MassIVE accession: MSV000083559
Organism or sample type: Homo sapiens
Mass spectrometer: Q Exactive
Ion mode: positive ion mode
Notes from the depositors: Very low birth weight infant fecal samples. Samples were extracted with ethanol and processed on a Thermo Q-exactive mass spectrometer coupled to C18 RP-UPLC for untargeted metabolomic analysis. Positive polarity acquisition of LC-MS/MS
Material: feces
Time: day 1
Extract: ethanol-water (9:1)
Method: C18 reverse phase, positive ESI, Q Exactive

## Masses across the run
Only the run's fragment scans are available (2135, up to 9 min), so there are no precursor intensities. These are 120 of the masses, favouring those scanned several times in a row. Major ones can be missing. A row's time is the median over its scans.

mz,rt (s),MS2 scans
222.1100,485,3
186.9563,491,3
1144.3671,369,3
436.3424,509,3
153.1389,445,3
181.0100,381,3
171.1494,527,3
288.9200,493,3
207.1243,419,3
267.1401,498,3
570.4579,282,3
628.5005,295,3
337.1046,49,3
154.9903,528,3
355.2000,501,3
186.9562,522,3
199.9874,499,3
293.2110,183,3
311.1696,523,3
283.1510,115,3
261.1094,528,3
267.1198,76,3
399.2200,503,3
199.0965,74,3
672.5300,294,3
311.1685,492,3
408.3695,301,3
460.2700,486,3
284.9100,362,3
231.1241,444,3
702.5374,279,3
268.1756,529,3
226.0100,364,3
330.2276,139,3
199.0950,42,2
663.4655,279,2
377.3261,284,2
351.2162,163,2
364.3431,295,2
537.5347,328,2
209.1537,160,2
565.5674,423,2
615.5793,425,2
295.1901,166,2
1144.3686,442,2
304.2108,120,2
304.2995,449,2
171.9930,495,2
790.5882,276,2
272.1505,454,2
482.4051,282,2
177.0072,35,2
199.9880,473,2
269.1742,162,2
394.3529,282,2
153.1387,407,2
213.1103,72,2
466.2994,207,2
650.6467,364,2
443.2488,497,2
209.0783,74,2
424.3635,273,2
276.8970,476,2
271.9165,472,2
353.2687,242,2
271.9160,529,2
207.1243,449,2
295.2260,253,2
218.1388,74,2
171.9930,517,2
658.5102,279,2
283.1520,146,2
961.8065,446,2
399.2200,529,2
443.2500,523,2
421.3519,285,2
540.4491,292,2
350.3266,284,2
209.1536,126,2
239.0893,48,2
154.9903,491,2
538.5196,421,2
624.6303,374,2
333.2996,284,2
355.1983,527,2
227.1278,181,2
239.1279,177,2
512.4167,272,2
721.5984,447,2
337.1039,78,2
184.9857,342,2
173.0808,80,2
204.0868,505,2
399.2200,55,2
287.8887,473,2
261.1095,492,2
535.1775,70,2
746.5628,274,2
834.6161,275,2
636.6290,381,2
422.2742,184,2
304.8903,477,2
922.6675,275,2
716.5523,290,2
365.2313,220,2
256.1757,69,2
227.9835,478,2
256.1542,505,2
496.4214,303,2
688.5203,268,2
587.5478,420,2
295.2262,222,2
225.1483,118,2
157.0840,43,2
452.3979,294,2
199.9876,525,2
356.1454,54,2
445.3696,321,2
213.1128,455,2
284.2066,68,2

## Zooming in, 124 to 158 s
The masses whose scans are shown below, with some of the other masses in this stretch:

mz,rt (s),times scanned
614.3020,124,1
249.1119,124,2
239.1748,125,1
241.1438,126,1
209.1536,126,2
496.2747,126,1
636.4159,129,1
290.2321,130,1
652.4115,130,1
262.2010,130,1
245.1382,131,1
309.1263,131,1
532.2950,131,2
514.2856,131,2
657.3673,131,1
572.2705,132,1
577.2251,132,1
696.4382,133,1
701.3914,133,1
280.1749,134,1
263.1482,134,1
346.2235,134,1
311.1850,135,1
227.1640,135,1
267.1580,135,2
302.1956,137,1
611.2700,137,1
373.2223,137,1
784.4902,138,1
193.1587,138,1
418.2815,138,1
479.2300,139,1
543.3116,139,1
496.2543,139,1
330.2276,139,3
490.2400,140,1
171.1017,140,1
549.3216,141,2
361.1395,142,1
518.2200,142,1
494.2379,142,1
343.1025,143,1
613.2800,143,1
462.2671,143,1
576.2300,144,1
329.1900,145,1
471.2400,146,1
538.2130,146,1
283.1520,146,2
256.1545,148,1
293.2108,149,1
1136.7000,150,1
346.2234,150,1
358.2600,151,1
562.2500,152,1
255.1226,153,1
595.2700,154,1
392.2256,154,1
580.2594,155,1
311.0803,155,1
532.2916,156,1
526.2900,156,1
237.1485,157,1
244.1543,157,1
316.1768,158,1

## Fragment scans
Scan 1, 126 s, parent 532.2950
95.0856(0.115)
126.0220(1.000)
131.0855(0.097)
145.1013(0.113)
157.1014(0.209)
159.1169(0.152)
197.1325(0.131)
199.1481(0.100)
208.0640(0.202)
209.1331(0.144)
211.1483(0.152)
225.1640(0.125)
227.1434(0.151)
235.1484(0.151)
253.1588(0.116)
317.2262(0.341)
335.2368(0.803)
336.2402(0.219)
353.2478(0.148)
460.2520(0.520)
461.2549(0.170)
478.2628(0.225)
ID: Ion C26H46NO8S+, likely [M+H]+ of C26H45NO8S; structure open. Likely class: Steroids and steroid derivatives.
Assigned peaks:
- 478.2628 C26H40NO5S+ (loss of 3 H2O)
- 460.2520 C26H38NO4S+
- 353.2478 C24H33O2+
- 335.2368 C24H31O+
- 317.2262 C24H29+
- 253.1588 C18H21O+
- 235.1484 C18H19+
- 227.1434 C16H19O+
- 225.1640 C17H21+
- 211.1483 C16H19+
- 209.1331 C16H17+
- 208.0640 C7H14NO4S+
- 199.1481 C15H19+
- 197.1325 C15H17+
- 159.1169 C12H15+
- 157.1014 C12H13+
- 145.1013 C11H13+
- 131.0855 C10H11+
- 126.0220 C2H8NO3S+
- 95.0856 C7H11+
Chance of each structure for C26H45NO8S [M+H]+:
- CC(CCC(=O)NCCS(=O)(=O)O)C1CCC2(O)C3C(O)CC4CC(O)CC(O)C4(C)C3CCC12C, p=0.04
- CC(CCC(=O)NCCS(=O)(=O)O)C1CCC2C3C(O)C(O)C4CC(O)CCC4(C)C3CC(O)C12C (in silico), p=0.03
- CC(CCC(=O)NCCS(=O)(=O)O)C1C(O)CC2C3C(O)C(O)C4CC(O)CCC4(C)C3CCC21C (in silico), p=0.03
- something else, p=0.90

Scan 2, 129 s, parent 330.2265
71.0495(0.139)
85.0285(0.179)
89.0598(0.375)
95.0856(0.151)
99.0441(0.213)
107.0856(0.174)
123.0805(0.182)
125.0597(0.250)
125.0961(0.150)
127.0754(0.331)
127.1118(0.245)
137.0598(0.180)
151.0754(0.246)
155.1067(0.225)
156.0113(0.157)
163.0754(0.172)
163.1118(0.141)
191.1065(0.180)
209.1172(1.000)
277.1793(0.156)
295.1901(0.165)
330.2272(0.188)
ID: Tentative composition C17H32NO5+. This scan alone may not settle the call.
Assigned peaks:
- 330.2272 C17H32NO5+ precursor
- 295.1901 C17H27O4+ (loss of H2O + NH3)
- 277.1793 C17H25O3+ (loss of 2 H2O + NH3)
- 163.1118 C11H15O+
- 163.0754 C10H11O2+
- 155.1067 C9H15O2+ (loss of C8H17NO3)
- 151.0754 C9H11O2+
- 137.0598 C8H9O2+
- 127.1118 C8H15O+
- 127.0754 C7H11O2+
- 125.0961 C8H13O+
- 125.0597 C7H9O2+
- 123.0805 C8H11O+
- 107.0856 C8H11+
- 99.0441 C5H7O2+
- 95.0856 C7H11+
- 85.0285 C4H5O2+
- 71.0495 C4H7O+

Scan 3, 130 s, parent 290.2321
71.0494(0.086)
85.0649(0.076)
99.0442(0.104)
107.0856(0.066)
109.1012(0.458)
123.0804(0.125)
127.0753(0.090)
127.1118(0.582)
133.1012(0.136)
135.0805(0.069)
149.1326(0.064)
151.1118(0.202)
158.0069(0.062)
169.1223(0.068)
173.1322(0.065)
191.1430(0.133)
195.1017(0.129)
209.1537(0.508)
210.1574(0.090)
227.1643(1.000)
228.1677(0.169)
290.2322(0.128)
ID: Ion C15H32NO4+, likely [M+NH4]+ of C15H28O4; structure open.
Assigned peaks:
- 290.2322 C15H32NO4+ precursor
- 227.1643 C13H23O3+
- 209.1537 C13H21O2+
- 191.1430 C13H19O+
- 173.1322 C13H17+
- 151.1118 C10H15O+
- 149.1326 C11H17+
- 135.0805 C9H11O+
- 133.1012 C10H13+
- 127.1118 C8H15O+ (loss of C7H17NO3)
- 127.0753 C7H11O2+
- 123.0804 C8H11O+
- 109.1012 C8H13+
- 107.0856 C8H11+
- 99.0442 C5H7O2+
- 85.0649 C5H9O+
- 71.0494 C4H7O+

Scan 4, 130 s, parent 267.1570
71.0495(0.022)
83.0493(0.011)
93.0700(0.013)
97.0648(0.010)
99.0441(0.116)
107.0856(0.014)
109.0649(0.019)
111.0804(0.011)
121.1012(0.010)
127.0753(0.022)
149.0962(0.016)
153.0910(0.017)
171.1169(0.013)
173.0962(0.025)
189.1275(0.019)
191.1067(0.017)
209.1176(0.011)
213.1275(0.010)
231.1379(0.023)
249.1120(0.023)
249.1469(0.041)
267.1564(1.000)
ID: Neutral losses: H2O to 249.1469. Small ions: 71.0495 C4H7O+. Ranked ion formulas (unconfirmed): C13H24NaO4+, score 0.24.

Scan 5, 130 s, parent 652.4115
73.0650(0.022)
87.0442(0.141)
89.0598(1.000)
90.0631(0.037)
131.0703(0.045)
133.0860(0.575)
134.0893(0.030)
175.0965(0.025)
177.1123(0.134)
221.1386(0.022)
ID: Level 3: C28H58O15 | [M+NH4]+ | HO-PEG14-OH or isomer | OCCOCCOCCOCCOCCOCCOCCOCCOCCOCCOCCOCCOCCOCCO.
Assigned peaks:
- 221.1386 C10H21O5+
- 177.1123 C8H17O4+
- 175.0965 C8H15O4+
- 133.0860 C6H13O3+
- 131.0703 C6H11O3+
- 89.0598 C4H9O2+
- 87.0442 C4H7O2+
- 73.0650 C4H9O+

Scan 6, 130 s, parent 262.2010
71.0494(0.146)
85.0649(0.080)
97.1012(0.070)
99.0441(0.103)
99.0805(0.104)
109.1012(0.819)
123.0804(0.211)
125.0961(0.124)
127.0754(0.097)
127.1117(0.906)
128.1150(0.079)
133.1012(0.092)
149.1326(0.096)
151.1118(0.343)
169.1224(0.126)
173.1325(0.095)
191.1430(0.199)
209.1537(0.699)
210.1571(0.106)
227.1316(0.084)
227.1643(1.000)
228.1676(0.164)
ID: Ion C13H28NO4+, likely [M+NH4]+ of C13H24O4; structure open.
Assigned peaks:
- 227.1643 C13H23O3+ (loss of H2O + NH3)
- 209.1537 C13H21O2+ (loss of 2 H2O + NH3)
- 191.1430 C13H19O+
- 173.1325 C13H17+
- 169.1224 C10H17O2+
- 151.1118 C10H15O+
- 149.1326 C11H17+
- 133.1012 C10H13+
- 127.1117 C8H15O+ (loss of C5H13NO3)
- 127.0754 C7H11O2+
- 125.0961 C8H13O+
- 123.0804 C8H11O+
- 109.1012 C8H13+
- 99.0805 C6H11O+ (loss of C7H17NO3)
- 99.0441 C5H7O2+
- 97.1012 C7H13+ (loss of C6H15NO4)
- 85.0649 C5H9O+ (loss of C8H19NO3)
- 71.0494 C4H7O+ (loss of C9H21NO3)
Chance of each structure for C13H24O4 [M+NH4]+:
- CC(=O)CCC(O)C1(C)CCC(C(C)(C)O)O1, p=0.11
- something else, p=0.89

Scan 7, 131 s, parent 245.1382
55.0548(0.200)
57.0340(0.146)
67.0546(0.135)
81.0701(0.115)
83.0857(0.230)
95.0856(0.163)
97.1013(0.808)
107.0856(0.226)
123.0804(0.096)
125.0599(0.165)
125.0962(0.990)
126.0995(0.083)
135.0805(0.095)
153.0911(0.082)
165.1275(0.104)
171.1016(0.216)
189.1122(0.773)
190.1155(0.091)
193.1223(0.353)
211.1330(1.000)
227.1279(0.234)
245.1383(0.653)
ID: The ion is C12H21O5+.
Assigned peaks:
- 245.1383 C12H21O5+ precursor
- 227.1279 C12H19O4+ (loss of H2O)
- 189.1122 C9H17O4+ (loss of C3H4O)
- 171.1016 C9H15O3+ (loss of C3H6O2)
- 165.1275 C11H17O+ (loss of CH4O4)
- 153.0911 C9H13O2+ (loss of C3H8O3)
- 135.0805 C9H11O+
- 125.0962 C8H13O+ (loss of C4H8O4)
- 125.0599 C7H9O2+ (loss of C5H12O3)
- 123.0804 C8H11O+ (loss of C4H10O4)
- 107.0856 C8H11+ (loss of C4H10O5)
- 97.1013 C7H13+ (loss of C5H8O5)
- 95.0856 C7H11+ (loss of C5H10O5)
- 83.0857 C6H11+ (loss of C6H10O5)
- 81.0701 C6H9+ (loss of C6H12O5)
- 67.0546 C5H7+ (loss of C7H14O5)
- 57.0340 C3H5O+ (loss of C9H16O4)
- 55.0548 C4H7+ (loss of C8H14O5)

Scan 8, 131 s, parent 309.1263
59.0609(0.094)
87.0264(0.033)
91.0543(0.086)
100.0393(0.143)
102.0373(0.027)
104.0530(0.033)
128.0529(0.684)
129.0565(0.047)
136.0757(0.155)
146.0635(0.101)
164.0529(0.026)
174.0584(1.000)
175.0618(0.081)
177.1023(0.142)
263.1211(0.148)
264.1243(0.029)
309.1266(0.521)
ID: [M+H]+ of C15H20N2O3S, probably benzylpenilloic acid, CC1(C)SC(CNC(=O)Cc2ccccc2)NC1C(=O)O. Likely class: Carboxylic acids and derivatives.
Assigned peaks:
- 309.1266 C15H21N2O3S+ precursor
- 263.1211 C14H19N2OS+ (loss of CH2O2)
- 177.1023 C10H13N2O+ (loss of C5H8O2S)
- 174.0584 C7H12NO2S+ (loss of C8H9NO)
- 146.0635 C6H12NOS+ (loss of C9H9NO2)
- 136.0757 C8H10NO+ (loss of C7H11NO2S)
- 128.0529 C6H10NS+ (loss of C9H11NO3)
- 100.0393 C4H6NO2+
- 91.0543 C7H7+ benzyl/tropylium
- 59.0609 C2H7N2+
Chance of each structure for C15H20N2O3S [M+H]+:
- benzylpenilloic acid, CC1(C)SC(CNC(=O)Cc2ccccc2)NC1C(=O)O, p=0.78
- something else, p=0.22

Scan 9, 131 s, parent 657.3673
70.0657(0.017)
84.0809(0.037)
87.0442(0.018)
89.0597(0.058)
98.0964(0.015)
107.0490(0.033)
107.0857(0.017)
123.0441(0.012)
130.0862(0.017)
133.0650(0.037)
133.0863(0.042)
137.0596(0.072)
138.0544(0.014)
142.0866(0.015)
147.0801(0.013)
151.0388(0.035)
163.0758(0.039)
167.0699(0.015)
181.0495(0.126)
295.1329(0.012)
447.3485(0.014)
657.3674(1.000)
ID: Comes out with scan 5, and the two masses fit one molecule, C28H58O15, as [M+NH4]+ there and [M+Na]+ here. Without that clue: Small ions: 133.0863 C6H13O3+, 107.0857 C8H11+, 98.0964 C6H12N+, 89.0597 C4H9O2+, 87.0442 C4H7O2+, 84.0809 C5H10N+, 70.0657 C4H8N+. Commonly read as 133.0863 (polyethylene glycol unit), 89.0597 (polyethylene glycol unit), 84.0809 (lysine or pipecolate immonium), though other structures fit.

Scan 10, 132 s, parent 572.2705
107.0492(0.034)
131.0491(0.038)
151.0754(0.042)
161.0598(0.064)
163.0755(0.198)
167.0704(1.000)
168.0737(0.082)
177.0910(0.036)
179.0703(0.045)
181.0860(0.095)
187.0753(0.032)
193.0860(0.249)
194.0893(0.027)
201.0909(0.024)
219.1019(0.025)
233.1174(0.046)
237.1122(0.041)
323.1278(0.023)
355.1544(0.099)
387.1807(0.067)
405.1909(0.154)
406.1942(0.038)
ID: [M+NH4]+ of C27H38O12; a weak lead is Ssioriside, COc1cc(CC(CO)C(COC2OCC(O)C(O)C2O)Cc2cc(OC)c(O)c(OC)c2)cc(OC)c1O or something close to it.
Assigned peaks:
- 405.1909 C22H29O7+ (loss of C5H13NO5)
- 237.1122 C13H17O4+
- 233.1174 C14H17O3+
- 193.0860 C11H13O3+
- 181.0860 C10H13O3+
- 179.0703 C10H11O3+
- 167.0704 C9H11O3+
- 163.0755 C10H11O2+
- 161.0598 C10H9O2+
- 151.0754 C9H11O2+

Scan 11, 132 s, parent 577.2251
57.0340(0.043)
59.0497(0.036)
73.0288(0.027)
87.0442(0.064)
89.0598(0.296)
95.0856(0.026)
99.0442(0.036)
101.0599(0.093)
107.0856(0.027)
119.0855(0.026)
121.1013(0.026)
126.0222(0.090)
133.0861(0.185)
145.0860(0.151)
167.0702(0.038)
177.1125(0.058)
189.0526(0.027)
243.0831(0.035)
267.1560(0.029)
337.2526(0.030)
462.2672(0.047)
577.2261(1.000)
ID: Elutes with scan 10, and the two masses fit one molecule, C27H38O12, as [M+NH4]+ there and [M+Na]+ here. That would make the ion C27H38NaO12+.
Assigned peaks:
- 577.2261 C27H38NaO12+ precursor
- 267.1560 C13H24NaO4+
- 243.0831 C9H16NaO6+
- 189.0526 C9H10NaO3+
- 177.1125 C8H17O4+
- 167.0702 C9H11O3+
- 145.0860 C7H13O3+
- 133.0861 C6H13O3+
- 121.1013 C9H13+
- 119.0855 C9H11+
- 107.0856 C8H11+
- 101.0599 C5H9O2+
- 99.0442 C5H7O2+
- 95.0856 C7H11+
- 89.0598 C4H9O2+
- 87.0442 C4H7O2+
- 73.0288 C3H5O2+
- 59.0497 C3H7O+
- 57.0340 C3H5O+
Chance of each structure for C27H38O12 [M+Na]+:
- Ssioriside, COc1cc(CC(CO)C(COC2OCC(O)C(O)C2O)Cc2cc(OC)c(O)c(OC)c2)cc(OC)c1O, p=0.38
- something else, p=0.62

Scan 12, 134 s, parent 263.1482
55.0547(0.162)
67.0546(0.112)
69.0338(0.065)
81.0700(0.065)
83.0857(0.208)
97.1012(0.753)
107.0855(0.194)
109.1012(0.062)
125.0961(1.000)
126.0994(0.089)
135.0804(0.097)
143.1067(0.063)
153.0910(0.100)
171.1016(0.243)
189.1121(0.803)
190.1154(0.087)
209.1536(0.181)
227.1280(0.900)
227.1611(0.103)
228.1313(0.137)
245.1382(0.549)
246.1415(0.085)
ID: Level 3: C12H22O6 | [M+H]+ | MG 9:1;O2 or isomer.
Assigned peaks:
- 245.1382 C12H21O5+ (loss of H2O)
- 227.1280 C12H19O4+ (loss of 2 H2O)
- 189.1121 C9H17O4+ (loss of C3H6O2)
- 171.1016 C9H15O3+ (loss of C3H8O3)
- 153.0910 C9H13O2+
- 143.1067 C8H15O2+ (loss of C4H8O4)
- 135.0804 C9H11O+
- 125.0961 C8H13O+ (loss of C4H10O5)
- 109.1012 C8H13+ (loss of C4H10O6)
- 107.0855 C8H11+
- 97.1012 C7H13+ (loss of C5H10O6)
- 83.0857 C6H11+ (loss of C6H12O6)
- 81.0700 C6H9+ (loss of C6H14O6)
- 69.0338 C4H5O+ (loss of C8H18O5)
- 67.0546 C5H7+ (loss of C7H16O6)
- 55.0547 C4H7+

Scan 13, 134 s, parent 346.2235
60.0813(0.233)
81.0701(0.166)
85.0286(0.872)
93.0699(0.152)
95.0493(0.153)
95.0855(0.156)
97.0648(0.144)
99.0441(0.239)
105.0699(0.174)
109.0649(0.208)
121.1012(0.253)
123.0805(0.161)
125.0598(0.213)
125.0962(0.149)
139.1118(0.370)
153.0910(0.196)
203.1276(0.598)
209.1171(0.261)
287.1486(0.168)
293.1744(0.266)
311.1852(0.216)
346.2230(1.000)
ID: Fragments are those of a acylcarnitine. Mass fits CAR 10:1;O2, C17H31NO6, as [M+H]+. Only the carbons, unsaturation and extra oxygens of the chain are known.
Assigned peaks:
- 346.2230 C17H32NO6+ precursor
- 311.1852 C17H27O5+ (loss of H2O + NH3)
- 293.1744 C17H25O4+ (loss of 2 H2O + NH3)
- 287.1486 C14H23O6+ (loss of C3H9N)
- 203.1276 C10H19O4+ (loss of C7H13NO2)
- 153.0910 C9H13O2+ (loss of C8H19NO4)
- 139.1118 C9H15O+
- 125.0962 C8H13O+
- 125.0598 C7H9O2+
- 123.0805 C8H11O+
- 121.1012 C9H13+
- 109.0649 C7H9O+
- 105.0699 C8H9+
- 99.0441 C5H7O2+
- 97.0648 C6H9O+
- 95.0855 C7H11+
- 95.0493 C6H7O+
- 93.0699 C7H9+
- 85.0286 C4H5O2+
- 81.0701 C6H9+
- 60.0813 C3H10N+

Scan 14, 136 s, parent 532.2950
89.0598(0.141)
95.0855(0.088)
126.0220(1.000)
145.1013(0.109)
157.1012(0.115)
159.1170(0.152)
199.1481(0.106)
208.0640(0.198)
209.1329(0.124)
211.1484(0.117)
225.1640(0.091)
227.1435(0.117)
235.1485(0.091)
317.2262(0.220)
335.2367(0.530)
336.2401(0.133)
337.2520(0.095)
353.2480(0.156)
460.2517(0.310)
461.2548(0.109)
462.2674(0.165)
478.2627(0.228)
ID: Ion C26H46NO8S+, likely [M+H]+ of C26H45NO8S; structure open. Likely class: Steroids and steroid derivatives.
Assigned peaks:
- 478.2627 C26H40NO5S+ (loss of 3 H2O)
- 460.2517 C26H38NO4S+
- 353.2480 C24H33O2+
- 337.2520 C24H33O+
- 335.2367 C24H31O+
- 317.2262 C24H29+
- 235.1485 C18H19+
- 227.1435 C16H19O+
- 225.1640 C17H21+
- 211.1484 C16H19+
- 209.1329 C16H17+
- 208.0640 C7H14NO4S+
- 199.1481 C15H19+
- 159.1170 C12H15+
- 157.1012 C12H13+
- 145.1013 C11H13+
- 126.0220 C2H8NO3S+
- 95.0855 C7H11+
- 89.0598 C4H9O2+
Chance of each structure for C26H45NO8S [M+H]+:
- CC(CCC(=O)NCCS(=O)(=O)O)C1CCC2C3C(O)CC4C(O)C(O)CCC4(C)C3CC(O)C12C, p=0.09
- CC(CCC(=O)NCCS(=O)(=O)O)C1CCC2(O)C3C(O)CC4CC(O)CC(O)C4(C)C3CCC12C, p=0.05
- CC(CC(O)C(=O)NCCS(=O)(=O)O)C1CC(O)C2C3C(O)CC4CC(O)CCC4(C)C3CCC12C, p=0.05
- CC(CCC(=O)NCCS(=O)(=O)O)C1CCC2C3C(O)C(O)C4CC(O)CCC4(C)C3CC(O)C12C (in silico), p=0.03
- something else, p=0.78

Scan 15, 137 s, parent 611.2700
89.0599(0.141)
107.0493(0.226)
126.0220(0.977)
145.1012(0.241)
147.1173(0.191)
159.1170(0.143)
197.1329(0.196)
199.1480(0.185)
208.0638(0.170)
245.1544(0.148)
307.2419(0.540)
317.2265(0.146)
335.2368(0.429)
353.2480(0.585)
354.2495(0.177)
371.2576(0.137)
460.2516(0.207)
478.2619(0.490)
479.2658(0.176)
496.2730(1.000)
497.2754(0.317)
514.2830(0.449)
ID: Small ions: 159.1170 C12H15+, 147.1173 C11H15+, 145.1012 C11H13+, 89.0599 C4H9O2+.

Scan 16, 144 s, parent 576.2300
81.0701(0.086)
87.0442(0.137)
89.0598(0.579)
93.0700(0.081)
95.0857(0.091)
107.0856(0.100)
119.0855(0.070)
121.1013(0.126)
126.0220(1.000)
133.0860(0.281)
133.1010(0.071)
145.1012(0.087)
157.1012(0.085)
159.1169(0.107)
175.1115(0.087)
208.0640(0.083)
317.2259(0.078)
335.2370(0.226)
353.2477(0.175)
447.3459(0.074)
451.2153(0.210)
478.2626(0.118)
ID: Small ions: 159.1169 C12H15+, 157.1012 C12H13+, 145.1012 C11H13+, 133.1010 C10H13+, 121.1013 C9H13+, 119.0855 C9H11+, 107.0856 C8H11+, 95.0857 C7H11+, 93.0700 C7H9+, 89.0598 C4H9O2+, 87.0442 C4H7O2+, 81.0701 C6H9+. Commonly read as 89.0598 (polyethylene glycol unit), though other structures fit.

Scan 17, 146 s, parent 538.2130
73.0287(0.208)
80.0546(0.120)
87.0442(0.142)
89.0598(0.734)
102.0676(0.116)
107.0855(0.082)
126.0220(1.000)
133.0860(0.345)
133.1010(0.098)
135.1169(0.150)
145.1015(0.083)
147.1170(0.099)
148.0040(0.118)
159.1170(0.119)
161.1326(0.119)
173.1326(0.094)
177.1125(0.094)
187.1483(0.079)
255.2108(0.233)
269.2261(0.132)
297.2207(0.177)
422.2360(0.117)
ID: Small ions: 173.1326 C13H17+, 161.1326 C12H17+, 159.1170 C12H15+, 147.1170 C11H15+, 145.1015 C11H13+, 135.1169 C10H15+, 133.1010 C10H13+, 107.0855 C8H11+, 89.0598 C4H9O2+, 87.0442 C4H7O2+, 73.0287 C3H5O2+. Commonly read as 89.0598 (polyethylene glycol unit), though other structures fit.

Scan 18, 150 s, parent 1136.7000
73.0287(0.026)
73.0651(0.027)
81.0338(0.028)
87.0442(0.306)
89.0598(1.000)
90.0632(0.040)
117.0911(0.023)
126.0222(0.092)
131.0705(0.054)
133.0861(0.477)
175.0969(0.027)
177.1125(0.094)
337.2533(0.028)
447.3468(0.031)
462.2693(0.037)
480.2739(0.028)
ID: Tentatively OCCOCCOCCOCCOCCOCCOCCOCCOCCOCCOCCOCCOCCOCCOCCOCCOCCOCCOCCOCCOCCOCCOCCOCCOCCO (C50H102O26, [M+NH4]+).
Assigned peaks:
- 177.1125 C8H17O4+
- 133.0861 C6H13O3+
- 131.0705 C6H11O3+
- 89.0598 C4H9O2+
- 87.0442 C4H7O2+
Chance of each structure for C50H102O26 [M+NH4]+:
- OCCOCCOCCOCCOCCOCCOCCOCCOCCOCCOCCOCCOCCOCCOCCOCCOCCOCCOCCOCCOCCOCCOCCOCCOCCO, p=0.66
- something else, p=0.34

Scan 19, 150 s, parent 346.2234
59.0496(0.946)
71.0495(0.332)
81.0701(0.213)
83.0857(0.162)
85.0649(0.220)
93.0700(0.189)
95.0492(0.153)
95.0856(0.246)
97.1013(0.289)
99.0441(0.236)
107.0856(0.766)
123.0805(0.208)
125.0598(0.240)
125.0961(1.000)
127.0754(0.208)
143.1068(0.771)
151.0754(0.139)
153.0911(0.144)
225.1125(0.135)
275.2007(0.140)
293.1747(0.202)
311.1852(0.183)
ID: Ion C17H32NO6+, likely [M+NH4]+ of C17H28O6; structure open.
Assigned peaks:
- 311.1852 C17H27O5+ (loss of H2O + NH3)
- 293.1747 C17H25O4+ (loss of 2 H2O + NH3)
- 153.0911 C9H13O2+ (loss of C8H19NO4)
- 151.0754 C9H11O2+
- 143.1068 C8H15O2+
- 127.0754 C7H11O2+
- 125.0961 C8H13O+
- 125.0598 C7H9O2+
- 123.0805 C8H11O+
- 107.0856 C8H11+
- 99.0441 C5H7O2+
- 97.1013 C7H13+
- 95.0856 C7H11+
- 95.0492 C6H7O+
- 93.0700 C7H9+
- 85.0649 C5H9O+
- 83.0857 C6H11+
- 81.0701 C6H9+
- 71.0495 C4H7O+
- 59.0496 C3H7O+

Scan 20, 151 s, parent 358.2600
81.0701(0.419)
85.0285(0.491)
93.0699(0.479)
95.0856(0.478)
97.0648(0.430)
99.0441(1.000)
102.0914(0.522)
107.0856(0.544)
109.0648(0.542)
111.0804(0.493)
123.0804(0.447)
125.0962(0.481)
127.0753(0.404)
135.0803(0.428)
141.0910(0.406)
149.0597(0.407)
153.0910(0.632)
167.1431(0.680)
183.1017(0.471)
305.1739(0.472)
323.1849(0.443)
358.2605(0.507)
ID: Tentative composition C19H36NO5+. This scan alone may not settle the call.
Assigned peaks:
- 358.2605 C19H36NO5+ precursor
- 183.1017 C10H15O3+ (loss of C9H21NO2)
- 167.1431 C11H19O+ (loss of C8H17NO4)
- 153.0910 C9H13O2+
- 149.0597 C9H9O2+
- 141.0910 C8H13O2+
- 135.0803 C9H11O+
- 127.0753 C7H11O2+
- 125.0962 C8H13O+
- 123.0804 C8H11O+
- 111.0804 C7H11O+
- 109.0648 C7H9O+
- 107.0856 C8H11+
- 102.0914 C5H12NO+
- 99.0441 C5H7O2+
- 97.0648 C6H9O+
- 95.0856 C7H11+
- 93.0699 C7H9+
- 85.0285 C4H5O2+
- 81.0701 C6H9+

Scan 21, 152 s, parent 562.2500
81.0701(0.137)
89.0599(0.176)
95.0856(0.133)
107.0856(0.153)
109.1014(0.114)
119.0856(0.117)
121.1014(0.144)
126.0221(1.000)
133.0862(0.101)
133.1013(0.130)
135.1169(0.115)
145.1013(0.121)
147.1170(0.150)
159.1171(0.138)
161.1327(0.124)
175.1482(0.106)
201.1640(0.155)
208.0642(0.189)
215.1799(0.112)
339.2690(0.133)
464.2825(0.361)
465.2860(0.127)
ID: Tentative composition C26H44NO8S2+. This ion alone may not settle the call.
Assigned peaks:
- 464.2825 C26H42NO4S+ (loss of H2O4S)
- 339.2690 C24H35O+
- 215.1799 C16H23+
- 208.0642 C7H14NO4S+
- 201.1640 C15H21+
- 175.1482 C13H19+
- 161.1327 C12H17+
- 159.1171 C12H15+
- 147.1170 C11H15+
- 145.1013 C11H13+
- 135.1169 C10H15+
- 133.1013 C10H13+
- 133.0862 C6H13O3+
- 126.0221 C2H8NO3S+
- 121.1014 C9H13+
- 119.0856 C9H11+
- 109.1014 C8H13+
- 107.0856 C8H11+
- 95.0856 C7H11+
- 89.0599 C4H9O2+
- 81.0701 C6H9+

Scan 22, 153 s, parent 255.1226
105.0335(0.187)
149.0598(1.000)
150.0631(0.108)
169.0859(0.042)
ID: [M+H]+ of C13H18O5, probably 2-[2-(2-hydroxyethoxy)ethoxy]ethyl benzoate, O=C(OCCOCCOCCO)c1ccccc1. Likely class: Benzene and substituted derivatives.
Assigned peaks:
- 169.0859 C9H13O3+ (loss of C4H6O2)
- 149.0598 C9H9O2+ (loss of C4H10O3)
- 105.0335 C7H5O+ benzoyl
Chance of each structure for C13H18O5 [M+H]+:
- 2-[2-(2-hydroxyethoxy)ethoxy]ethyl benzoate, O=C(OCCOCCOCCO)c1ccccc1, p=0.79
- something else, p=0.21

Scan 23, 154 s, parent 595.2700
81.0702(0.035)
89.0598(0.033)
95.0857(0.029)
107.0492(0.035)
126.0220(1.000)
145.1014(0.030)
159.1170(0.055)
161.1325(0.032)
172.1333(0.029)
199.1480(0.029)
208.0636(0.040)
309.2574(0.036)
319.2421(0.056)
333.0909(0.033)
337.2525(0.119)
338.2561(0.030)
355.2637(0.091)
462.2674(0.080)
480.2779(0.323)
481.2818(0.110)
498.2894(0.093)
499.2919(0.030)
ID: Tentative composition C26H47N2O9S2+. This ion alone may not settle the call.
Assigned peaks:
- 498.2894 C26H44NO6S+ (loss of H3NO3S)
- 462.2674 C22H40NO9+ (loss of C4H7NS2)
- 355.2637 C24H35O2+
- 159.1170 C12H15+
- 126.0220 C2H8NO3S+

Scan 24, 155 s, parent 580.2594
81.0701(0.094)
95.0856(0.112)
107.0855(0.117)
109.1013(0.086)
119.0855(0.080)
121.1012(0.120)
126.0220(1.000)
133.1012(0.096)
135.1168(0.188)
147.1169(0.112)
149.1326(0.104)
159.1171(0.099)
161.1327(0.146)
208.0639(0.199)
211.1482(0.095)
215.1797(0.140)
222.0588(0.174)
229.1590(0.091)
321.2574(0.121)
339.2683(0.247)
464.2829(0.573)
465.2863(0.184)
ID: [M+H]+ of C26H45NO9S2; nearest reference CC(CCC(=O)NCCS(=O)(=O)O)C1CCC2C3CCC4CC(OS(=O)(=O)O)CCC4(C)C3CC(O)C12C, or a close isomer. Could also be CC(CCC(=O)NCCS(=O)(=O)O)C1CCC2C3C(O)CC4CC(OS(=O)(=O)O)CCC4(C)C3CCC12C.
Assigned peaks:
- 464.2829 C22H42NO9+ (loss of C4H4S2)
- 339.2683 C24H35O+
- 321.2574 C24H33+
- 229.1590 C16H21O+
- 215.1797 C16H23+
- 211.1482 C16H19+
- 208.0639 C7H14NO4S+
- 161.1327 C12H17+
- 159.1171 C12H15+
- 149.1326 C11H17+
- 147.1169 C11H15+
- 135.1168 C10H15+
- 133.1012 C10H13+
- 126.0220 C2H8NO3S+
- 121.1012 C9H13+
- 107.0855 C8H11+

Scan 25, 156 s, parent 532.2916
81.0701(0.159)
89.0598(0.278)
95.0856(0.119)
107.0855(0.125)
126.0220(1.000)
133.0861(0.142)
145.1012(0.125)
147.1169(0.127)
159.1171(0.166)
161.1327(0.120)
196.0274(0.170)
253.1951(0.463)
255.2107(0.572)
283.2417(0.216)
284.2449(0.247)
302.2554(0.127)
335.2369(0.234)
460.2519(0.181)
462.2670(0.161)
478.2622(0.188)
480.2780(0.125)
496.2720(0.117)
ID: Ion C26H46NO8S+, likely [M+H]+ of C26H45NO8S; structure open.
Assigned peaks:
- 496.2720 C26H42NO6S+ (loss of 2 H2O)
- 478.2622 C26H40NO5S+ (loss of 3 H2O)
- 460.2519 C26H38NO4S+
- 335.2369 C24H31O+
- 283.2417 C21H31+
- 255.2107 C19H27+
- 253.1951 C19H25+
- 196.0274 C5H10NO5S+
- 161.1327 C12H17+
- 159.1171 C12H15+
- 147.1169 C11H15+
- 145.1012 C11H13+
- 133.0861 C6H13O3+
- 126.0220 C2H8NO3S+
- 107.0855 C8H11+
- 95.0856 C7H11+
- 89.0598 C4H9O2+
- 81.0701 C6H9+

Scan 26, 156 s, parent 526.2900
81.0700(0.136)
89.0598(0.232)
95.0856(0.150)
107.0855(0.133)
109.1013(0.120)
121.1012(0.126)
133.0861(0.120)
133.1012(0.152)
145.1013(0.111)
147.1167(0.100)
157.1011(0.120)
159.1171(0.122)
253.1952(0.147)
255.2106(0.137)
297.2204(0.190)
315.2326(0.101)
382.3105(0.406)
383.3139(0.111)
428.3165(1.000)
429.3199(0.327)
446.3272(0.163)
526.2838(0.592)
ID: Small ions: 159.1171 C12H15+, 157.1011 C12H13+, 147.1167 C11H15+, 145.1013 C11H13+, 133.1012 C10H13+, 121.1012 C9H13+, 109.1013 C8H13+, 107.0855 C8H11+, 95.0856 C7H11+, 89.0598 C4H9O2+, 81.0700 C6H9+. Commonly read as 89.0598 (polyethylene glycol unit), though other structures fit. Ranked ion formulas (unconfirmed): C27H45NO7P+, score 0.14.

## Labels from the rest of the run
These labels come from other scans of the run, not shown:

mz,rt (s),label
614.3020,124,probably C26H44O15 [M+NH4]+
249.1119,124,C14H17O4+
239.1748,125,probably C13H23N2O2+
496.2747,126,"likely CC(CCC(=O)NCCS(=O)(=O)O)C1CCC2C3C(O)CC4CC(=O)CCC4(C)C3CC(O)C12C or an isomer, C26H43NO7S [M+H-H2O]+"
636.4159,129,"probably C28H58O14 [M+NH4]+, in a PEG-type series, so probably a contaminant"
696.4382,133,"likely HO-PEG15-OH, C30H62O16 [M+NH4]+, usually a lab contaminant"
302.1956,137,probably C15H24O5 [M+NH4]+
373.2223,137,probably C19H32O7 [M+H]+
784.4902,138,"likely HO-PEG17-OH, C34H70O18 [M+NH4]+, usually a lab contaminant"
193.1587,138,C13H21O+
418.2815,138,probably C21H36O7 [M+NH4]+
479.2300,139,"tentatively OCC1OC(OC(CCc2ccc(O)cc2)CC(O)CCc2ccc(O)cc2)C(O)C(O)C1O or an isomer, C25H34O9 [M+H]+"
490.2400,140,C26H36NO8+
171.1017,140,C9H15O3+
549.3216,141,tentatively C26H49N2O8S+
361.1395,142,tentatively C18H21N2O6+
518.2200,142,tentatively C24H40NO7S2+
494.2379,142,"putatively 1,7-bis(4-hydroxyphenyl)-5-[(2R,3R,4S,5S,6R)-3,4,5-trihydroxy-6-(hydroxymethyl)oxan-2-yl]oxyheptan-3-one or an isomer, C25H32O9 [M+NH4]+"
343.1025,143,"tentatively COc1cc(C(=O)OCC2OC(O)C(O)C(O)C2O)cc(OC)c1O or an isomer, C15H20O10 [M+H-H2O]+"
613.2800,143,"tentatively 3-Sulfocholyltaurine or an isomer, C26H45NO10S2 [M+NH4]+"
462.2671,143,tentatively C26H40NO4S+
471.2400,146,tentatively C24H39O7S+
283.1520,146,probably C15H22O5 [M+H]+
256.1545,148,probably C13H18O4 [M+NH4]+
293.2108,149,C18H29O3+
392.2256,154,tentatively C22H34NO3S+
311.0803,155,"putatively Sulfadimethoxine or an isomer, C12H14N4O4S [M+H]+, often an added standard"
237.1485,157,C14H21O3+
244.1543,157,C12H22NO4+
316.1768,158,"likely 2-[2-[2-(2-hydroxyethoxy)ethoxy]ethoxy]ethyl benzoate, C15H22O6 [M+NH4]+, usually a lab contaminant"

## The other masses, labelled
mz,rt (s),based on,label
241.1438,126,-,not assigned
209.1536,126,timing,probably [M+H-2H2O]+ of the molecule that gives 262.2010 (C13H24O4)
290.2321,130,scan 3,probably C15H28O4 [M+NH4]+
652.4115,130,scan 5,"tentatively HO-PEG14-OH or an isomer, C28H58O15 [M+NH4]+, usually a lab contaminant"
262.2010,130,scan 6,probably C13H24O4 [M+NH4]+
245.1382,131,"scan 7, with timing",probably [M+H-H2O]+ of the molecule that gives 263.1482 (tentatively MG 9:1;O2 or an isomer)
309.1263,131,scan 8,"likely benzylpenilloic acid, C15H20N2O3S [M+H]+"
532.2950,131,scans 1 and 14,probably C26H45NO8S [M+H]+
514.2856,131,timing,probably [M+H]+ of the molecule that gives 496.2747 (C26H43NO7S)
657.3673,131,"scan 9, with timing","probably [M+Na]+ of the molecule that gives 652.4115 (tentatively HO-PEG14-OH or an isomer), usually a lab contaminant"
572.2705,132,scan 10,"tentatively Ssioriside or an isomer, C27H38O12 [M+NH4]+"
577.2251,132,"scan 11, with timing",probably [M+Na]+ of the molecule that gives 572.2705 (tentatively Ssioriside or an isomer)
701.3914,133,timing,"probably [M+Na]+ of the molecule that gives 696.4382 (likely HO-PEG15-OH), usually a lab contaminant"
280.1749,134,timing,probably [M+NH4]+ of the molecule that gives 263.1482 (tentatively MG 9:1;O2 or an isomer)
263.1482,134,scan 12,"tentatively MG 9:1;O2 or an isomer, C12H22O6 [M+H]+"
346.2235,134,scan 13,"CAR 10:1;O2, C17H31NO6 [M+H]+"
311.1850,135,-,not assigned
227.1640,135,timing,probably [M+H-H2O]+ of the molecule that gives 262.2010 (C13H24O4)
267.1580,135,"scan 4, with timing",probably [M+Na]+ of the molecule that gives 262.2010 (C13H24O4)
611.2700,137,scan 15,not assigned
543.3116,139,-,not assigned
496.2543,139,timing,probably [M+NH4]+ of the molecule that gives 479.2300 (C25H34O9)
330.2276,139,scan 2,tentatively C17H32NO5+
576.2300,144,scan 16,not assigned
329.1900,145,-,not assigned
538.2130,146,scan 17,not assigned
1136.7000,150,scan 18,"tentatively OCCOCCOCCOCCOCCOCCOCCOCCOCCOCCOCCOCCOCCOCCOCCOCCOCCOCCOCCOCCOCCOCCOCCOCCOCCO, C50H102O26 [M+NH4]+, usually a lab contaminant"
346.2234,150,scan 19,probably C17H28O6 [M+NH4]+
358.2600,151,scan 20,tentatively C19H36NO5+
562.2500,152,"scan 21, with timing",probably [M+H-H2O]+ of the molecule that gives 580.2594 (C26H45NO9S2)
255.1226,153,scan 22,"likely 2-[2-(2-hydroxyethoxy)ethoxy]ethyl benzoate, C13H18O5 [M+H]+, usually a lab contaminant"
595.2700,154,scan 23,tentatively C26H47N2O9S2+
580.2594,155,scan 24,"tentatively CC(CCC(=O)NCCS(=O)(=O)O)C1CCC2C3CCC4CC(OS(=O)(=O)O)CCC4(C)C3CC(O)C12C or an isomer, C26H45NO9S2 [M+H]+"
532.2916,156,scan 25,probably C26H45NO8S [M+H]+
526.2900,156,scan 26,not assigned

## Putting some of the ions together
- At 126 s, 2 masses probably come from one molecule, likely CC(CCC(=O)NCCS(=O)(=O)O)C1CCC2C3C(O)CC4CC(=O)CCC4(C)C3CC(O)C12C or an isomer (C26H43NO7S): 496.2747 [M+H-H2O]+ and 514.2856 [M+H]+.
- At 130 s, 2 masses probably come from one molecule, tentatively HO-PEG14-OH or an isomer (C28H58O15), usually a lab contaminant: 652.4115 [M+NH4]+ and 657.3673 [M+Na]+.
- At 130 s, 4 masses probably come from one molecule, C13H24O4: 262.2010 [M+NH4]+, 267.1580 [M+Na]+, 227.1640 [M+H-H2O]+ and 209.1536 [M+H-2H2O]+.
- At 132 s, 2 masses probably come from one molecule, tentatively Ssioriside or an isomer (C27H38O12): 572.2705 [M+NH4]+ and 577.2251 [M+Na]+.
- At 133 s, 2 masses probably come from one molecule, likely HO-PEG15-OH (C30H62O16), usually a lab contaminant: 696.4382 [M+NH4]+ and 701.3914 [M+Na]+.
- At 134 s, 3 masses probably come from one molecule, tentatively MG 9:1;O2 or an isomer (C12H22O6): 263.1482 [M+H]+, 280.1749 [M+NH4]+ and 245.1382 [M+H-H2O]+.
- At 139 s, 2 masses probably come from one molecule, tentatively OCC1OC(OC(CCc2ccc(O)cc2)CC(O)CCc2ccc(O)cc2)C(O)C(O)C1O or an isomer (C25H34O9): 479.2300 [M+H]+ and 496.2543 [M+NH4]+.
- At 155 s, 2 masses probably come from one molecule, tentatively CC(CCC(=O)NCCS(=O)(=O)O)C1CCC2C3CCC4CC(OS(=O)(=O)O)CCC4(C)C3CC(O)C12C or an isomer (C26H45NO9S2): 580.2594 [M+H]+ and 562.2500 [M+H-H2O]+.